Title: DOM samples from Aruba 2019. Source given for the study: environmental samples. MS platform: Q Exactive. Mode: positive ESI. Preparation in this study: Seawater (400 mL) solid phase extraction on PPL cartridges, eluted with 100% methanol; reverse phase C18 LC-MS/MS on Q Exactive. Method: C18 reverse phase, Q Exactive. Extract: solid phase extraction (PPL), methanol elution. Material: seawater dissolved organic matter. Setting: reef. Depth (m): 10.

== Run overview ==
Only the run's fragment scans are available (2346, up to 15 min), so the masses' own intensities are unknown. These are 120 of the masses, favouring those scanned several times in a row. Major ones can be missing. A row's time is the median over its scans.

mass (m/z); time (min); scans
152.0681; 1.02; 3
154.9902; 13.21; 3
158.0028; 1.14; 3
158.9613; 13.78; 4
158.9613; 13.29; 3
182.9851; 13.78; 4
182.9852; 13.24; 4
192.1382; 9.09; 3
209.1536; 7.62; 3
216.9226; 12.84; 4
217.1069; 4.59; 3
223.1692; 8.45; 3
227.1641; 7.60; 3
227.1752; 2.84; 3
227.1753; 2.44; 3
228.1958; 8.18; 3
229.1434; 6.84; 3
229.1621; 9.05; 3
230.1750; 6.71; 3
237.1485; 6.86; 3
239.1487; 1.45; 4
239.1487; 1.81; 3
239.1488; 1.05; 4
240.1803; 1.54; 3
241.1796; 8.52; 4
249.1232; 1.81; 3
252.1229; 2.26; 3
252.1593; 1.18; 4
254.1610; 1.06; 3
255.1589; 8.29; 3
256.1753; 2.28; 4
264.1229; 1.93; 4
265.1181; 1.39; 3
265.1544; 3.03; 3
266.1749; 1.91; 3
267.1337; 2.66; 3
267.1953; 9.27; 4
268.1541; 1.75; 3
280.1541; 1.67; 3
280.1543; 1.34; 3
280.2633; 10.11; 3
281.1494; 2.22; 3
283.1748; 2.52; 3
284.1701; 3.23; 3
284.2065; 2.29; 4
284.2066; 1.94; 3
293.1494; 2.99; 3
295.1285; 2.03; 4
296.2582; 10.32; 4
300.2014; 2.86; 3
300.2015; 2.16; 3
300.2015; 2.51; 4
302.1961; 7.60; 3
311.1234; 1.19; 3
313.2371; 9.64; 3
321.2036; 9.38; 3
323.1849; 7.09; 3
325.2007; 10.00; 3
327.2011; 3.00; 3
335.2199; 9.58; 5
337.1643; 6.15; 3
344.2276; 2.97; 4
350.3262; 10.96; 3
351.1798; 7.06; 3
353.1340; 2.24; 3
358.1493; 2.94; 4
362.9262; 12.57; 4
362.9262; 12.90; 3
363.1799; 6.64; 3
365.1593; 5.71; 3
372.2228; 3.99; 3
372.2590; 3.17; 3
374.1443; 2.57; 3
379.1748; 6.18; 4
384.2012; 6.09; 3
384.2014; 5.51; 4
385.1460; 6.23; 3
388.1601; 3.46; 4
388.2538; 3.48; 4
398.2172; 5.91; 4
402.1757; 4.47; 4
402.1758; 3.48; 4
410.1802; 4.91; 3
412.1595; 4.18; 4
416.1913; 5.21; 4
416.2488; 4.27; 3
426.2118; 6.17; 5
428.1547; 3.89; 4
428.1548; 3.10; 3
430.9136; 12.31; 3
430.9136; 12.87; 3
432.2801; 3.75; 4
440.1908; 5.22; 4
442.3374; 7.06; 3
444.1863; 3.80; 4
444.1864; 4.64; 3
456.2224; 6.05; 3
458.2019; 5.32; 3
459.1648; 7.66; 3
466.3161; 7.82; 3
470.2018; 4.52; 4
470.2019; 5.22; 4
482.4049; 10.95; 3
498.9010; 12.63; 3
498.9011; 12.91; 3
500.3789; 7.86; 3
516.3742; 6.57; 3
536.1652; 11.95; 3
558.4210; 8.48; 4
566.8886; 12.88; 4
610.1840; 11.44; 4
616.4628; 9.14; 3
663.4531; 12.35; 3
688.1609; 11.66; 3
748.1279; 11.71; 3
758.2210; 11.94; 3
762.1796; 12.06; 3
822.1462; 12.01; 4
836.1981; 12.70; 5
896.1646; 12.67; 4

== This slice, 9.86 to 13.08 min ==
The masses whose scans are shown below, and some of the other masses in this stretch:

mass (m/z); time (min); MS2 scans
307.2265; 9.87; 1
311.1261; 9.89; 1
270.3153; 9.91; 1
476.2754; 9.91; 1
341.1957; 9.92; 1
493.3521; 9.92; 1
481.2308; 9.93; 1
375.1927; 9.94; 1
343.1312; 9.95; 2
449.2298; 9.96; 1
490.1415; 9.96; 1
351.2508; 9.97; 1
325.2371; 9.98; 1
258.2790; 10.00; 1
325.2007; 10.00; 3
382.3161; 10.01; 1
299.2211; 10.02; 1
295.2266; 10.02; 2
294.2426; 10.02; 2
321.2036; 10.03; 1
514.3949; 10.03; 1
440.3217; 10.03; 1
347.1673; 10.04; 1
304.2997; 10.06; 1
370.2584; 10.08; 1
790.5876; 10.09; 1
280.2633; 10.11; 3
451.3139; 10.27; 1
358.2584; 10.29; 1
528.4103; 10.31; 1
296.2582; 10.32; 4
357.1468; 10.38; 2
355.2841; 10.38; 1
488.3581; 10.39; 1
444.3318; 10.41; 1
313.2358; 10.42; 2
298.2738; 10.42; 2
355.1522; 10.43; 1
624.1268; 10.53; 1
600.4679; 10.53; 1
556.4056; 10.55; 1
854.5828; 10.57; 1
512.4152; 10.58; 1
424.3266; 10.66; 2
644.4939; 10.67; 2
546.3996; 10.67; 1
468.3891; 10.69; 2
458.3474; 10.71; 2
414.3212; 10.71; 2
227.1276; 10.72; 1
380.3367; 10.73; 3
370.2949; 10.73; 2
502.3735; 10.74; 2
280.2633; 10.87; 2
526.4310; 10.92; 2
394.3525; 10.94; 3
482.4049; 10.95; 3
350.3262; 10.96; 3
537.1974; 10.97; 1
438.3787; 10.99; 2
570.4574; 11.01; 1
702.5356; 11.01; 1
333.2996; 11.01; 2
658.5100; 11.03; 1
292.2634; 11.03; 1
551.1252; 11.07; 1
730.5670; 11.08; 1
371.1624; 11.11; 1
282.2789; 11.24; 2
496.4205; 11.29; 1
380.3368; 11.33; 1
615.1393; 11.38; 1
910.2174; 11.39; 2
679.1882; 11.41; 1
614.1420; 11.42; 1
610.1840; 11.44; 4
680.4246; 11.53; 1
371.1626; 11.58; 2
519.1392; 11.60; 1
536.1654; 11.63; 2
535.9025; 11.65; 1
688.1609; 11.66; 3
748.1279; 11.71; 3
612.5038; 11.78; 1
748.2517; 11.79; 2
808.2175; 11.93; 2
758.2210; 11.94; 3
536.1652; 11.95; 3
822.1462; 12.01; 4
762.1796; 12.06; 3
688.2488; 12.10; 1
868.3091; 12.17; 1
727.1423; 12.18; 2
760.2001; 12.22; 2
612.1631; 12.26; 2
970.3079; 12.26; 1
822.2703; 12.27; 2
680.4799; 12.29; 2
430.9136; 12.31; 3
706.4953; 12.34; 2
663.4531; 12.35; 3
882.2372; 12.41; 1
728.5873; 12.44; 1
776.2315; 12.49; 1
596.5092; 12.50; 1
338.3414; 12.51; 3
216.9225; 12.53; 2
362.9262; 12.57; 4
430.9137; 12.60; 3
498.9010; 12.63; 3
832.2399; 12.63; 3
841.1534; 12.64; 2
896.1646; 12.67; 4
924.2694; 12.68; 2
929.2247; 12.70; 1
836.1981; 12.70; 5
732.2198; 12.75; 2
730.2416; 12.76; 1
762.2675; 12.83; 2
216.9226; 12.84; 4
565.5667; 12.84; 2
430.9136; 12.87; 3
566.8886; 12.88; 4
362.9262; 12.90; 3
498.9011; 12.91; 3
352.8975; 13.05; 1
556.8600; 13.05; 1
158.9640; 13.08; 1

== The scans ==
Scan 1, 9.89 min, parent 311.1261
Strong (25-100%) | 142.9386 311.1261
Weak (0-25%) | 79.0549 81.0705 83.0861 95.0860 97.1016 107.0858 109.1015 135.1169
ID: By mass alone: 135.1169 C10H15+, 109.1015 C8H13+, 107.0858 C8H11+, 97.1016 C7H13+, 95.0860 C7H11+, 83.0861 C6H11+, 81.0705 C6H9+.

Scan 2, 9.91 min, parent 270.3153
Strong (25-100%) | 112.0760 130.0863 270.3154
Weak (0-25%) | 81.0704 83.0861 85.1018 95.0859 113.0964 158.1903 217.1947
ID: Tentative composition C18H40N+. The call may need more than this one scan.

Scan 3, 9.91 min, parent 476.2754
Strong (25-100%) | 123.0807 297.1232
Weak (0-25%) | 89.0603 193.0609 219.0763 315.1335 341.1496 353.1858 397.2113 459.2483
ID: C25H38N3O6+; most likely C25H34N2O6 as [M+NH4]+. No structure assigned. Class: Benzene and substituted derivatives.
Annotated peaks:
m/z 459.2483 C25H35N2O6+
m/z 315.1335 C17H19N2O4+
m/z 219.0763 C11H11N2O3+
m/z 193.0609 C9H9N2O3+
m/z 123.0807 C8H11O+

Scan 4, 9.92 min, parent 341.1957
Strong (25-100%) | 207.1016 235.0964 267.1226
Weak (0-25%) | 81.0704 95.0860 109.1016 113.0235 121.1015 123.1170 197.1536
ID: C18H29O6+; most likely C18H28O6 as [M+H]+. No structure assigned.
Annotated peaks:
m/z 267.1226 C14H19O5+
m/z 207.1016 C12H15O3+
m/z 197.1536 C12H21O2+
m/z 123.1170 C9H15+
m/z 121.1015 C9H13+
m/z 113.0235 C5H5O3+
m/z 109.1016 C8H13+
m/z 95.0860 C7H11+
m/z 81.0704 C6H9+

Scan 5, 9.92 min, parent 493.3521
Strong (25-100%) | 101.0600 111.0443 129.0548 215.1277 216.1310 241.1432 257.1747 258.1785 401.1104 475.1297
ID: Ion formula C29H49O6+; adduct and structure open. A better scan would help confirm this.
Annotated peaks:
m/z 257.1747 C14H25O4+
m/z 241.1432 C13H21O4+
m/z 215.1277 C11H19O4+
m/z 129.0548 C6H9O3+
m/z 111.0443 C6H7O2+
m/z 101.0600 C5H9O2+

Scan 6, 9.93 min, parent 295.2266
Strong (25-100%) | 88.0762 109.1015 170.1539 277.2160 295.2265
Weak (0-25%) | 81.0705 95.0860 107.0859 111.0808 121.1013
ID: Ion formula C18H31O3+; adduct and structure open.
Annotated peaks:
m/z 295.2265 precursor
m/z 277.2160 C18H29O2+
m/z 121.1013 C9H13+
m/z 111.0808 C7H11O+
m/z 109.1015 C8H13+
m/z 107.0859 C8H11+
m/z 95.0860 C7H11+
m/z 81.0705 C6H9+

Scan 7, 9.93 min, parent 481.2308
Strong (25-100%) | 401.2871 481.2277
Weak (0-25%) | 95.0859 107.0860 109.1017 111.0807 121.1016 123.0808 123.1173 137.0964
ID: Appears at about the same time as scan 3, and the two masses fit one molecule, C25H34N2O6, as [M+NH4]+ there and [M+Na]+ here. Without that clue: By mass alone: 137.0964 C9H13O+, 123.1173 C9H15+, 123.0808 C8H11O+, 121.1016 C9H13+, 111.0807 C7H11O+, 109.1017 C8H13+, 107.0860 C8H11+, 95.0859 C7H11+.

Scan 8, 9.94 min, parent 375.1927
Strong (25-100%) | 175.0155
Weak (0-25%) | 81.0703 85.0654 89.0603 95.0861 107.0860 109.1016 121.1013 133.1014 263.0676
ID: By mass alone: 133.1014 C10H13+, 121.1013 C9H13+, 109.1016 C8H13+, 107.0860 C8H11+, 95.0861 C7H11+, 89.0603 C4H9O2+, 85.0654 C5H9O+, 81.0703 C6H9+. Formula candidates: C18H32O6P+ 0.47.

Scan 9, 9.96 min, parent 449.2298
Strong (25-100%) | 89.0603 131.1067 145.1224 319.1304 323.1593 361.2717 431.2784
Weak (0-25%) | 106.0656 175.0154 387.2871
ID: C21H38O8P+; most likely C21H37O8P as [M+H]+. No structure assigned.
Chance of each structure for C21H37O8P [M+H]+:
CCCCOCCOCCOP(=O)(OCCOCCOCCC)Oc1ccccc1 (in silico), p=0.21
something else, p=0.79
Annotated peaks:
m/z 319.1304 C14H24O6P+
m/z 175.0154 C6H8O4P+
m/z 145.1224 C8H17O2+
m/z 131.1067 C7H15O2+
m/z 89.0603 C4H9O2+

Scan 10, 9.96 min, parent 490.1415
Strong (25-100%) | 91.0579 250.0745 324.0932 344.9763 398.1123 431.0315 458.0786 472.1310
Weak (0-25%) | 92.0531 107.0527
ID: Precursor loses H2O to 472.1310.

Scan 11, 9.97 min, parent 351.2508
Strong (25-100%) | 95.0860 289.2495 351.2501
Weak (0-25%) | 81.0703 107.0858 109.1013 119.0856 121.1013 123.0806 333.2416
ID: Precursor loses H2O to 333.2416. By mass alone: 123.0806 C8H11O+, 121.1013 C9H13+, 119.0856 C9H11+, 109.1013 C8H13+, 107.0858 C8H11+, 95.0860 C7H11+, 81.0703 C6H9+.

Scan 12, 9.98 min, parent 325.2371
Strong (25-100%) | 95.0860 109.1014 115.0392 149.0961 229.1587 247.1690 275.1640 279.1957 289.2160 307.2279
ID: C19H33O4+; most likely C19H32O4 as [M+H]+. No structure assigned.
Annotated peaks:
m/z 307.2279 C19H31O3+
m/z 289.2160 C19H29O2+
m/z 279.1957 C17H27O3+
m/z 247.1690 C16H23O2+
m/z 229.1587 C16H21O+
m/z 149.0961 C10H13O+
m/z 115.0392 C5H7O3+
m/z 109.1014 C8H13+
m/z 95.0860 C7H11+

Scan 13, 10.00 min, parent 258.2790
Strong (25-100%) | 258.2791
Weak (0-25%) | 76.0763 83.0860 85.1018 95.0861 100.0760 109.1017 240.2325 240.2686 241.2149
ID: C16H36NO+; most likely C16H35NO as [M+H]+. No structure assigned.
Chance of each structure for C16H35NO [M+H]+:
CCCCCCCCCCCC(C)NCCCO (in silico), p=0.12
CCCCCCCCCCCC(C)NCC(C)O (in silico), p=0.06
something else, p=0.82
Annotated peaks:
m/z 258.2791 precursor
m/z 240.2686 C16H34N+
m/z 109.1017 C8H13+
m/z 95.0861 C7H11+
m/z 85.1018 C6H13+
m/z 83.0860 C6H11+
m/z 76.0763 C3H10NO+

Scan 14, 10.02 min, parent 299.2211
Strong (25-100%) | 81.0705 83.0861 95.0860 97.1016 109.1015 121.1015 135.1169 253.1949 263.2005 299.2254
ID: Ion formula C17H31O4+; adduct and structure open. A better scan would help confirm this.
Annotated peaks:
m/z 299.2254 precursor
m/z 263.2005 C17H27O2+
m/z 135.1169 C10H15+
m/z 121.1015 C9H13+
m/z 109.1015 C8H13+
m/z 97.1016 C7H13+
m/z 95.0860 C7H11+
m/z 83.0861 C6H11+
m/z 81.0705 C6H9+

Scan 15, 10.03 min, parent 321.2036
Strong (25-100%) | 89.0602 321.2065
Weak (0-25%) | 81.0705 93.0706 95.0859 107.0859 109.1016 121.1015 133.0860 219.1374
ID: By mass alone: 133.0860 C6H13O3+, 121.1015 C9H13+, 109.1016 C8H13+, 107.0859 C8H11+, 95.0859 C7H11+, 89.0602 C4H9O2+, 81.0705 C6H9+. Possible markers: 133.0860 (polyethylene glycol unit), 89.0602 (polyethylene glycol unit). Formula candidates: C17H30NaO4+ 0.20.

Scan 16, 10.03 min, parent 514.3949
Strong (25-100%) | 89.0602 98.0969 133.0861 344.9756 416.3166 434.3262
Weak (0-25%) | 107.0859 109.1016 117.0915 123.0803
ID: Ion formula C25H56NO9+; adduct and structure open. Class: Organooxygen compounds. A better scan would help confirm this.
Annotated peaks:
m/z 133.0861 C6H13O3+
m/z 123.0803 C8H11O+
m/z 117.0915 C6H13O2+
m/z 109.1016 C8H13+
m/z 107.0859 C8H11+
m/z 89.0602 C4H9O2+

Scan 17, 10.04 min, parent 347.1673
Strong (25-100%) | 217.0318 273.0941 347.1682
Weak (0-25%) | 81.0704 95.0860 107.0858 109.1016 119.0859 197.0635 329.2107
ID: By mass alone: 119.0859 C9H11+, 109.1016 C8H13+, 107.0858 C8H11+, 95.0860 C7H11+, 81.0704 C6H9+. Formula candidates: C20H27O3S+ 0.32; C14H28NaO8+ 0.23.

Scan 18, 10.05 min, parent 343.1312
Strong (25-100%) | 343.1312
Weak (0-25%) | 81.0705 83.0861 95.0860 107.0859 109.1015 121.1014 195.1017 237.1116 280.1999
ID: By mass alone: 121.1014 C9H13+, 109.1015 C8H13+, 107.0859 C8H11+, 95.0860 C7H11+, 83.0861 C6H11+, 81.0705 C6H9+.

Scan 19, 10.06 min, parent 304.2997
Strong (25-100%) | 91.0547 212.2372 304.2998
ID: Benzododecinium, CCCCCCCCCCCC[N+](C)(C)Cc1ccccc1 or a close isomer (C21H38N, [M]+). Class: Benzene and substituted derivatives.
Annotated peaks:
m/z 304.2998 precursor
m/z 212.2372 C14H30N+
m/z 91.0547 C7H7+

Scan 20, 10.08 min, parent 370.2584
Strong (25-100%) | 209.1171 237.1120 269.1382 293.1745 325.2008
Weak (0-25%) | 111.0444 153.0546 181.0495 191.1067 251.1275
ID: Tentative composition C20H36NO5+.
Annotated peaks:
m/z 325.2008 C18H29O5+
m/z 293.1745 C17H25O4+
m/z 269.1382 C14H21O5+
m/z 209.1171 C12H17O3+

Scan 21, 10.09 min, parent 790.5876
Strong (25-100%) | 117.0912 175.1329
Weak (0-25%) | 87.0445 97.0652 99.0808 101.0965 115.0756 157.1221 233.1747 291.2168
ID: Likely CC(O)COC(C)COC(C)COC(C)COC(C)COC(C)COC(C)COC(C)COC(C)COC(C)COC(C)COC(C)COC(C)CO (C39H80O14, [M+NH4]+). Class: Organooxygen compounds.
Chance of each structure for C39H80O14 [M+NH4]+:
CC(O)COC(C)COC(C)COC(C)COC(C)COC(C)COC(C)COC(C)COC(C)COC(C)COC(C)COC(C)COC(C)CO, p=0.76
something else, p=0.24
Annotated peaks:
m/z 233.1747 C12H25O4+
m/z 175.1329 C9H19O3+
m/z 117.0912 C6H13O2+
m/z 115.0756 C6H11O2+
m/z 101.0965 C6H13O+
m/z 99.0808 C6H11O+
m/z 97.0652 C6H9O+

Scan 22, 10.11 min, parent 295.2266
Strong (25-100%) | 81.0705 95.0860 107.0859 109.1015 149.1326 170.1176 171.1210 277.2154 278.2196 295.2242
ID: C18H31O3+; most likely C18H30O3 as [M+H]+. No structure assigned.
Annotated peaks:
m/z 295.2242 precursor
m/z 149.1326 C11H17+
m/z 109.1015 C8H13+
m/z 107.0859 C8H11+
m/z 95.0860 C7H11+
m/z 81.0705 C6H9+

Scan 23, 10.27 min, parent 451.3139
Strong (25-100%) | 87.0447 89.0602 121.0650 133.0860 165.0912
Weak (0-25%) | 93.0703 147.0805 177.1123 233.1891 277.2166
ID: By mass alone: 165.0912 C10H13O2+, 133.0860 C6H13O3+, 121.0650 C8H9O+, 93.0703 C7H9+, 89.0602 C4H9O2+, 87.0447 C4H7O2+. Possible markers: 133.0860 (polyethylene glycol unit), 89.0602 (polyethylene glycol unit).

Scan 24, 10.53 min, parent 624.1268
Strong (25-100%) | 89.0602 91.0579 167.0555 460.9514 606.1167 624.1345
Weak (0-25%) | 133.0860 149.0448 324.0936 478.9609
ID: Precursor loses H2O to 606.1167. By mass alone: 149.0448 C5H9O5+, 133.0860 C6H13O3+, 89.0602 C4H9O2+. Possible markers: 133.0860 (polyethylene glycol unit), 89.0602 (polyethylene glycol unit).

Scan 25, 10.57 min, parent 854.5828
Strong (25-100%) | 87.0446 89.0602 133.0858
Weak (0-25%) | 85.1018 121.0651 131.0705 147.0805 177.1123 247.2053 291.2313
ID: [M+NH4]+ of C43H80O15; a weak lead is CCCCCCCCCc1ccc(OCCOCCOCCOCCOCCOCCOCCOCCOCCOCCOCCOCCOCCOCCO)cc1 or something close to it.
Chance of each structure for C43H80O15 [M+NH4]+:
CCCCCCCCCc1ccc(OCCOCCOCCOCCOCCOCCOCCOCCOCCOCCOCCOCCOCCOCCO)cc1, p=0.33
CCC(C)CCC(CC)c1ccc(OCCOCCOCCOCCOCCOCCOCCOCCOCCOCCOCCOCCOCCOCCO)cc1, p=0.06
CCCCCCC(C)(C)c1ccc(OCCOCCOCCOCCOCCOCCOCCOCCOCCOCCOCCOCCOCCOCCO)cc1, p=0.04
something else, p=0.57
Annotated peaks:
m/z 247.2053 C17H27O+
m/z 177.1123 C8H17O4+
m/z 147.0805 C10H11O+
m/z 133.0858 C6H13O3+
m/z 131.0705 C6H11O3+
m/z 121.0651 C8H9O+
m/z 89.0602 C4H9O2+
m/z 87.0446 C4H7O2+
m/z 85.1018 C6H13+

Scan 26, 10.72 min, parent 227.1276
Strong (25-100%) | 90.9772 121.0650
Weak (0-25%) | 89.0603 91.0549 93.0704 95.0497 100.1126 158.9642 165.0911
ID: Tentative composition C12H19O4+. Some main peaks are unassigned, so the spectrum may be mixed.

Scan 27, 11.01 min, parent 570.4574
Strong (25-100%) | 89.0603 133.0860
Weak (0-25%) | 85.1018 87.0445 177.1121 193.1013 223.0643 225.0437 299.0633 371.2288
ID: C29H64NO9+; most likely C29H60O9 as [M+NH4]+. No structure assigned. Class: Organooxygen compounds.
Chance of each structure for C29H60O9 [M+NH4]+:
CCCCCCCCCCCC(C)OCCOCCOCCOCCOCCOCCOCCOCCO, p=0.26
CCCCCCCCCCCCCOCCOCCOCCOCCOCCOCCOCCOCCO, p=0.14
CCCCCCCCCCC(CC)OCCOCCOCCOCCOCCOCCOCCOCCO (in silico), p=0.04
CCCCCCC(CCCCCC)OCCOCCOCCOCCOCCOCCOCCOCCO (in silico), p=0.03
something else, p=0.53
Annotated peaks:
m/z 371.2288 C16H35O9+
m/z 177.1121 C8H17O4+
m/z 133.0860 C6H13O3+
m/z 89.0603 C4H9O2+
m/z 87.0445 C4H7O2+
m/z 85.1018 C6H13+

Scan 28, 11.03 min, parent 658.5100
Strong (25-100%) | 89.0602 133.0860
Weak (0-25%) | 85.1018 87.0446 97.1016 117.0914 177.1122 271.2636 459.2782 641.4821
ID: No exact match. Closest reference: Polidocanol, CCCCCCCCCCCCOCCOCCOCCOCCOCCOCCOCCOCCOCCO ([M+NH4]+ 600.4681), shifted by +58.0419 (+C3H6O). Ion C33H72NO11+, neutral C33H68O11. Treat the relationship as a lead only.
Annotated peaks:
m/z 271.2636 C17H35O2+
m/z 177.1122 C8H17O4+
m/z 133.0860 C6H13O3+
m/z 117.0914 C6H13O2+
m/z 97.1016 C7H13+
m/z 89.0602 C4H9O2+
m/z 87.0446 C4H7O2+
m/z 85.1018 C6H13+

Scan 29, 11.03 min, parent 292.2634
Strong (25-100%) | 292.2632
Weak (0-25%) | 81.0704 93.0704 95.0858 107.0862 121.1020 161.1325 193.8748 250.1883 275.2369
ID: Ion formula C19H34NO+; adduct and structure open.
Chance of each structure for C19H33NO [M+H]+:
CC12CCC3C(CCC4CC(N)CCC43C)C1CCC2O, p=0.20
CC12CCC3C(CCC4CC(O)CCC43C)C1CCC2N, p=0.08
CC12CC(O)C3C(CCC4CCCCC43C)C1CCC2N, p=0.06
2-(2-methylpropyl)pentadeca-2,4,14-trienamide, C=CCCCCCCCCC=CC=C(CC(C)C)C(N)=O, p=0.04
something else, p=0.62
Annotated peaks:
m/z 292.2632 precursor
m/z 275.2369 C19H31O+
m/z 161.1325 C12H17+
m/z 121.1020 C9H13+
m/z 107.0862 C8H11+
m/z 95.0858 C7H11+
m/z 93.0704 C7H9+
m/z 81.0704 C6H9+

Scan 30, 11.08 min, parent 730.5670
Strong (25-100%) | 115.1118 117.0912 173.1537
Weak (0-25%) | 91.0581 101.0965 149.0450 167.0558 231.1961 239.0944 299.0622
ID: C37H80NO12+; most likely C37H76O12 as [M+NH4]+. No structure assigned. Class: Organooxygen compounds.
Chance of each structure for C37H76O12 [M+NH4]+:
CCCCOCC(C)OCC(C)OCC(C)OCC(C)OCC(C)OCC(C)OCC(C)OCC(C)OCC(C)OCC(C)OCC(C)O, p=0.16
CCCCOC(C)COC(C)COC(C)COC(C)COC(C)COC(C)COC(C)COC(C)COC(C)COC(C)COC(C)CO, p=0.09
something else, p=0.75
Annotated peaks:
m/z 231.1961 C13H27O3+
m/z 173.1537 C10H21O2+
m/z 167.0558 C5H11O6+
m/z 149.0450 C5H9O5+
m/z 117.0912 C6H13O2+
m/z 115.1118 C7H15O+
m/z 101.0965 C6H13O+

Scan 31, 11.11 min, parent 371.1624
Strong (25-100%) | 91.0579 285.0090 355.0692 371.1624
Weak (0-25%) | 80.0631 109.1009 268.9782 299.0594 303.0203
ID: Likely siloxane background ion.

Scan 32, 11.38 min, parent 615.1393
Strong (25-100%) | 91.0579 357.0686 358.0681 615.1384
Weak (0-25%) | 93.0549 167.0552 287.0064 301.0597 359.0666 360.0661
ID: By mass alone: 93.0549 C3H9O3+.

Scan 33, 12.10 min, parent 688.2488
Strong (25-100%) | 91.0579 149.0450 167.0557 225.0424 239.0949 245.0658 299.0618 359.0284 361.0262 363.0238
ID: By mass alone: 149.0450 C5H9O5+.

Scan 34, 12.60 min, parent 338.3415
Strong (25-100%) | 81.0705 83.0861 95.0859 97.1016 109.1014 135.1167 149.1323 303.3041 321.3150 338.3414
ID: C22H44NO+; most likely C22H43NO as [M+H]+. No structure assigned. Class: Fatty Acyls.
Annotated peaks:
m/z 338.3414 precursor
m/z 321.3150 C22H41O+
m/z 303.3041 C22H39+
m/z 149.1323 C11H17+
m/z 135.1167 C10H15+
m/z 109.1014 C8H13+
m/z 97.1016 C7H13+
m/z 95.0859 C7H11+
m/z 83.0861 C6H11+
m/z 81.0705 C6H9+

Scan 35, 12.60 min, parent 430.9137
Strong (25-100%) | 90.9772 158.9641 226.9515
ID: Likely salt cluster ion.

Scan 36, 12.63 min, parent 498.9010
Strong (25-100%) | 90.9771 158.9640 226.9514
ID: Likely salt cluster ion.

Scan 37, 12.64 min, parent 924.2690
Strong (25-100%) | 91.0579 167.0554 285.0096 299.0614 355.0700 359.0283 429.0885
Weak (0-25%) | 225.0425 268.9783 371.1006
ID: Likely siloxane background ion.

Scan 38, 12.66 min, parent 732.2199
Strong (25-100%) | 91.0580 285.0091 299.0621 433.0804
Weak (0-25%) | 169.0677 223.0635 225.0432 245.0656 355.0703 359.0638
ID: Likely siloxane background ion.

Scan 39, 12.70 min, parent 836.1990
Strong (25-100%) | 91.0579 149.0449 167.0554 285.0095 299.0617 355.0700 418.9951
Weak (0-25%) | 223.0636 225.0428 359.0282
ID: Likely siloxane background ion.

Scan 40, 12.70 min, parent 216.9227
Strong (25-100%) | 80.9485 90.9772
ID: Reads as salt cluster ion (C2H2O4ClNa4+).

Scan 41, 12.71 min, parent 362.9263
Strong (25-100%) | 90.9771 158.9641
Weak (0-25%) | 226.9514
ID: Likely salt cluster ion.

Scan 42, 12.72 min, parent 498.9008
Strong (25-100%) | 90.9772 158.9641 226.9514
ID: Likely salt cluster ion.

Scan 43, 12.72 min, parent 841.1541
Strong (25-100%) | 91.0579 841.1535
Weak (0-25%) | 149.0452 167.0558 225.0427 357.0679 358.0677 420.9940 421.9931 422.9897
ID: By mass alone: 149.0452 C5H9O5+.

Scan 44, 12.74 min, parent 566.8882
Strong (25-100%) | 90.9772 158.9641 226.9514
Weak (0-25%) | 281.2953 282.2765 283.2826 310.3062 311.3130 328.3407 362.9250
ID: Likely salt cluster ion.

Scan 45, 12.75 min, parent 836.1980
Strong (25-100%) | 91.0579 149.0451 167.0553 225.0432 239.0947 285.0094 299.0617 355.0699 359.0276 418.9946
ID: Likely siloxane background ion.

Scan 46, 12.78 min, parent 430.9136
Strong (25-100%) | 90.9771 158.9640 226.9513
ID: Likely salt cluster ion.

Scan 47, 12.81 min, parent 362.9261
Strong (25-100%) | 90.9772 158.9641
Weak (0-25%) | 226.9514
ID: Likely salt cluster ion.

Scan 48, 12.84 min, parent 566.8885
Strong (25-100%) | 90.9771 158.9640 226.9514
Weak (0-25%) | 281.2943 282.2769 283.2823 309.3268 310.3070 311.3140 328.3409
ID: Likely salt cluster ion.

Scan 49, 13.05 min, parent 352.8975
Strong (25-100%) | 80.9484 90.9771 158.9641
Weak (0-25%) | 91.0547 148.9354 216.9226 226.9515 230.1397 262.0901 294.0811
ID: Likely inorganic or metal-containing ion.

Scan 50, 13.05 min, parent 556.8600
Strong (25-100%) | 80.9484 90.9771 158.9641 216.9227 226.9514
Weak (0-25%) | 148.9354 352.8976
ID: Likely inorganic or metal-containing ion.

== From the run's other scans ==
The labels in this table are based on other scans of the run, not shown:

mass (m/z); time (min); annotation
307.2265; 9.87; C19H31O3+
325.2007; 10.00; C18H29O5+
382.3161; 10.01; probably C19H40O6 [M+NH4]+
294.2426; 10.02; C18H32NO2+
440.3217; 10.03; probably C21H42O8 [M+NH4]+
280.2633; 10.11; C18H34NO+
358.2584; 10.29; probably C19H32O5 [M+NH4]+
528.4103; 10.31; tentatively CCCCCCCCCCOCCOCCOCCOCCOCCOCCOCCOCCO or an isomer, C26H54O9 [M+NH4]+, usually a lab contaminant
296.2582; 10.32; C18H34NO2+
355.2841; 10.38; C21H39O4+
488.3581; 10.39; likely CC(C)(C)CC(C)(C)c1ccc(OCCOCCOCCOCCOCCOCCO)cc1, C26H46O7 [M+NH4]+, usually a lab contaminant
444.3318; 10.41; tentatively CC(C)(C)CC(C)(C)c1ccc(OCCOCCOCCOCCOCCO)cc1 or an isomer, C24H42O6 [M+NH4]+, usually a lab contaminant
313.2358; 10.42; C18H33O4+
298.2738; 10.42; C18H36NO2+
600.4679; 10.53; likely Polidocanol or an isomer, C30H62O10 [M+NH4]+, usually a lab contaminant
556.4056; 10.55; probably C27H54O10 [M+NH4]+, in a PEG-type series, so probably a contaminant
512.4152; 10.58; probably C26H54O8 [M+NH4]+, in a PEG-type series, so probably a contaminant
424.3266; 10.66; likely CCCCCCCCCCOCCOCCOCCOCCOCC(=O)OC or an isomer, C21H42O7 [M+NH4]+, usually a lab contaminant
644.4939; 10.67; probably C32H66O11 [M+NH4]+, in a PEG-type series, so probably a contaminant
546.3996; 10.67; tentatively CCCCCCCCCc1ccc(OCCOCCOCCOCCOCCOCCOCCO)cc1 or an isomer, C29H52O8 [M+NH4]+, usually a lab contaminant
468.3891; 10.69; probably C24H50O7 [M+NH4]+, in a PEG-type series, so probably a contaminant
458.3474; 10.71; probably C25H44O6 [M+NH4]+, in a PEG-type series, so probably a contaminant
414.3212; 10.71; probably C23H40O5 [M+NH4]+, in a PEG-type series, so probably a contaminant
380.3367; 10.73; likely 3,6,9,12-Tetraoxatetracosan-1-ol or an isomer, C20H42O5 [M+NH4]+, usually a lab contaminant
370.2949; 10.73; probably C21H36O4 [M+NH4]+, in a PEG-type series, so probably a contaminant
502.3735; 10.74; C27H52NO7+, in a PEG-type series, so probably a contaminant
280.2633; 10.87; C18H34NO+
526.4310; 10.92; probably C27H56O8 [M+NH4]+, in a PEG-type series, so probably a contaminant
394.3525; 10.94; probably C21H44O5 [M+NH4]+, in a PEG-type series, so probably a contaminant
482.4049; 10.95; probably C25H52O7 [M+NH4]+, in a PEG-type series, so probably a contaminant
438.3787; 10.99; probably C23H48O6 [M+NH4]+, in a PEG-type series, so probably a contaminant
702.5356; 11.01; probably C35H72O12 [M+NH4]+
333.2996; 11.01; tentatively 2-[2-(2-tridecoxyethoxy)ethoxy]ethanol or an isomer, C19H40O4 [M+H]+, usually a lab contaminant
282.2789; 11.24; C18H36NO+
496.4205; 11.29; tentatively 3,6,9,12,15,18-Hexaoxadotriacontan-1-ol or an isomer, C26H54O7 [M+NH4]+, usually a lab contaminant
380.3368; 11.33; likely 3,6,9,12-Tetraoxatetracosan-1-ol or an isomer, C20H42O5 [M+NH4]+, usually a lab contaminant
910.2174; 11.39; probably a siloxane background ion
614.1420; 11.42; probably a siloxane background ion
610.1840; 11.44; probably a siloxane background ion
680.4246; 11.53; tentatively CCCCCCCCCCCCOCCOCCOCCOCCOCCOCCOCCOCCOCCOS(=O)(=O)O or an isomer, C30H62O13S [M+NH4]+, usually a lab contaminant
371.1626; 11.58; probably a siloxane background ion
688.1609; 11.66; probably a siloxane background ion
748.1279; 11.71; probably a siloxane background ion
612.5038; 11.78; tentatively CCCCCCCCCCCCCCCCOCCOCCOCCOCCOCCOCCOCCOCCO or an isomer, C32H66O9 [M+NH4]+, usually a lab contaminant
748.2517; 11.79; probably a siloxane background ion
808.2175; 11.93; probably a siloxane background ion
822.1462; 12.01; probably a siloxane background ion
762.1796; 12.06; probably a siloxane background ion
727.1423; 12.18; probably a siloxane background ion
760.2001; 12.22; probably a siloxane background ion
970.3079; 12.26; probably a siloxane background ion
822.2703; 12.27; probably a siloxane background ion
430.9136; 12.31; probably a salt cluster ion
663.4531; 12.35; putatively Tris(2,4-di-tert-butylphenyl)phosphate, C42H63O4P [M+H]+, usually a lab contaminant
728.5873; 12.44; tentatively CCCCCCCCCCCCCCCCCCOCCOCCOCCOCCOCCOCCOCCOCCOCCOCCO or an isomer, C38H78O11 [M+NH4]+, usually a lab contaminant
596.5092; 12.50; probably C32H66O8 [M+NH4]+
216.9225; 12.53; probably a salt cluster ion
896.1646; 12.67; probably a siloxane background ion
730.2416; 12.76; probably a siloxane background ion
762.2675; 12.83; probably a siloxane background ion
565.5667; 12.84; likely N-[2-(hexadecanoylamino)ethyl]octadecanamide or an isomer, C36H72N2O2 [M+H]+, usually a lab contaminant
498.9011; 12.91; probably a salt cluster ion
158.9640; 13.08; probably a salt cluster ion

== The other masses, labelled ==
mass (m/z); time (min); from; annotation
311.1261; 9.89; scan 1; unlabelled
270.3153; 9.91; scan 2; tentatively C18H40N+
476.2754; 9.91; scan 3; probably C25H34N2O6 [M+NH4]+
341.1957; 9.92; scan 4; probably C18H28O6 [M+H]+
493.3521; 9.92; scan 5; probably C29H49O6+
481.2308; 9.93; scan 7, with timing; probably [M+Na]+ of the molecule that gives 476.2754 (C25H34N2O6)
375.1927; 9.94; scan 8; unlabelled
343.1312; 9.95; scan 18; unlabelled
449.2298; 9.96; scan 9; probably C21H37O8P [M+H]+
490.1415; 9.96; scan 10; unlabelled
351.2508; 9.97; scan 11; unlabelled
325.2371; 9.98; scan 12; probably C19H32O4 [M+H]+
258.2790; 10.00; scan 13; probably C16H35NO [M+H]+
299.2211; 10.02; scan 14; probably C17H31O4+
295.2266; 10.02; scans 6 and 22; probably C18H30O3 [M+H]+
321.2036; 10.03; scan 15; unlabelled
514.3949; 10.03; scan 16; probably C25H56NO9+
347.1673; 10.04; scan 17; unlabelled
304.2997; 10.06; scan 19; Benzododecinium or an isomer, C21H38N [M]+, usually a lab contaminant
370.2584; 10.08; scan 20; tentatively C20H36NO5+
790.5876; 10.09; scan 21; likely CC(O)COC(C)COC(C)COC(C)COC(C)COC(C)COC(C)COC(C)COC(C)COC(C)COC(C)COC(C)COC(C)CO, C39H80O14 [M+NH4]+, usually a lab contaminant
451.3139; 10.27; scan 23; unlabelled
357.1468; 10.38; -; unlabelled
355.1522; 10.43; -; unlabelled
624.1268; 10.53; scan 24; unlabelled
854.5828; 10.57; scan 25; tentatively CCCCCCCCCc1ccc(OCCOCCOCCOCCOCCOCCOCCOCCOCCOCCOCCOCCOCCOCCO)cc1 or an isomer, C43H80O15 [M+NH4]+, usually a lab contaminant
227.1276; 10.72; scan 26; tentatively C12H19O4+ (the spectrum may be mixed)
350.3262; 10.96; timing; probably [M+NH4]+ of the molecule that gives 333.2996 (tentatively 2-[2-(2-tridecoxyethoxy)ethoxy]ethanol or an isomer), usually a lab contaminant
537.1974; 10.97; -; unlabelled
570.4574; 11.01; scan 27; probably C29H60O9 [M+NH4]+, in a PEG-type series, so probably a contaminant
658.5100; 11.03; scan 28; probably C33H68O11 [M+NH4]+
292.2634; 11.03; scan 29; C19H34NO+
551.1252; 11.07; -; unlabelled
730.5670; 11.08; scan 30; probably C37H76O12 [M+NH4]+
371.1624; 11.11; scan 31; probably a siloxane background ion
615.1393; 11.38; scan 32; unlabelled
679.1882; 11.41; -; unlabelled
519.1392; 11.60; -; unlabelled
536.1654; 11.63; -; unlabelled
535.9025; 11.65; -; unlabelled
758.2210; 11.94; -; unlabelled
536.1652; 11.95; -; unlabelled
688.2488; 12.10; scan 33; unlabelled
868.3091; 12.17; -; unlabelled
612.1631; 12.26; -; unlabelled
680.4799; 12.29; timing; probably [M+NH4]+ of the molecule that gives 663.4531 (putatively Tris(2,4-di-tert-butylphenyl)phosphate), usually a lab contaminant
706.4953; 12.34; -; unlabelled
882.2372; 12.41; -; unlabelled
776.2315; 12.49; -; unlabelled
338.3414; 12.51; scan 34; probably C22H43NO [M+H]+
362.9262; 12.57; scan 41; probably a salt cluster ion
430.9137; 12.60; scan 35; probably a salt cluster ion
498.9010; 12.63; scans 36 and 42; probably a salt cluster ion
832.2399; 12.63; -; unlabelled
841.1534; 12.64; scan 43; unlabelled
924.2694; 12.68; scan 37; probably a siloxane background ion
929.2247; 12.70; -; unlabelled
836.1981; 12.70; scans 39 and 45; probably a siloxane background ion
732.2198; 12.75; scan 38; probably a siloxane background ion
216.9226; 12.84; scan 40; probably a salt cluster ion
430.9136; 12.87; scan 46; probably a salt cluster ion
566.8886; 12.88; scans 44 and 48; probably a salt cluster ion
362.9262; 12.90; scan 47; probably a salt cluster ion
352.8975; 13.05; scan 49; probably an inorganic or metal-containing ion
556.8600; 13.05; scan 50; probably an inorganic or metal-containing ion

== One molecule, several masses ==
- At 9.91 min, 2 masses probably come from one molecule, C25H34N2O6: 476.2754 [M+NH4]+ and 481.2308 [M+Na]+.
- At 11.01 min, 2 masses probably come from one molecule, tentatively 2-[2-(2-tridecoxyethoxy)ethoxy]ethanol or an isomer (C19H40O4), usually a lab contaminant: 333.2996 [M+H]+ and 350.3262 [M+NH4]+.
- At 12.35 min, 2 masses probably come from one molecule, putatively Tris(2,4-di-tert-butylphenyl)phosphate (C42H63O4P), usually a lab contaminant: 663.4531 [M+H]+ and 680.4799 [M+NH4]+.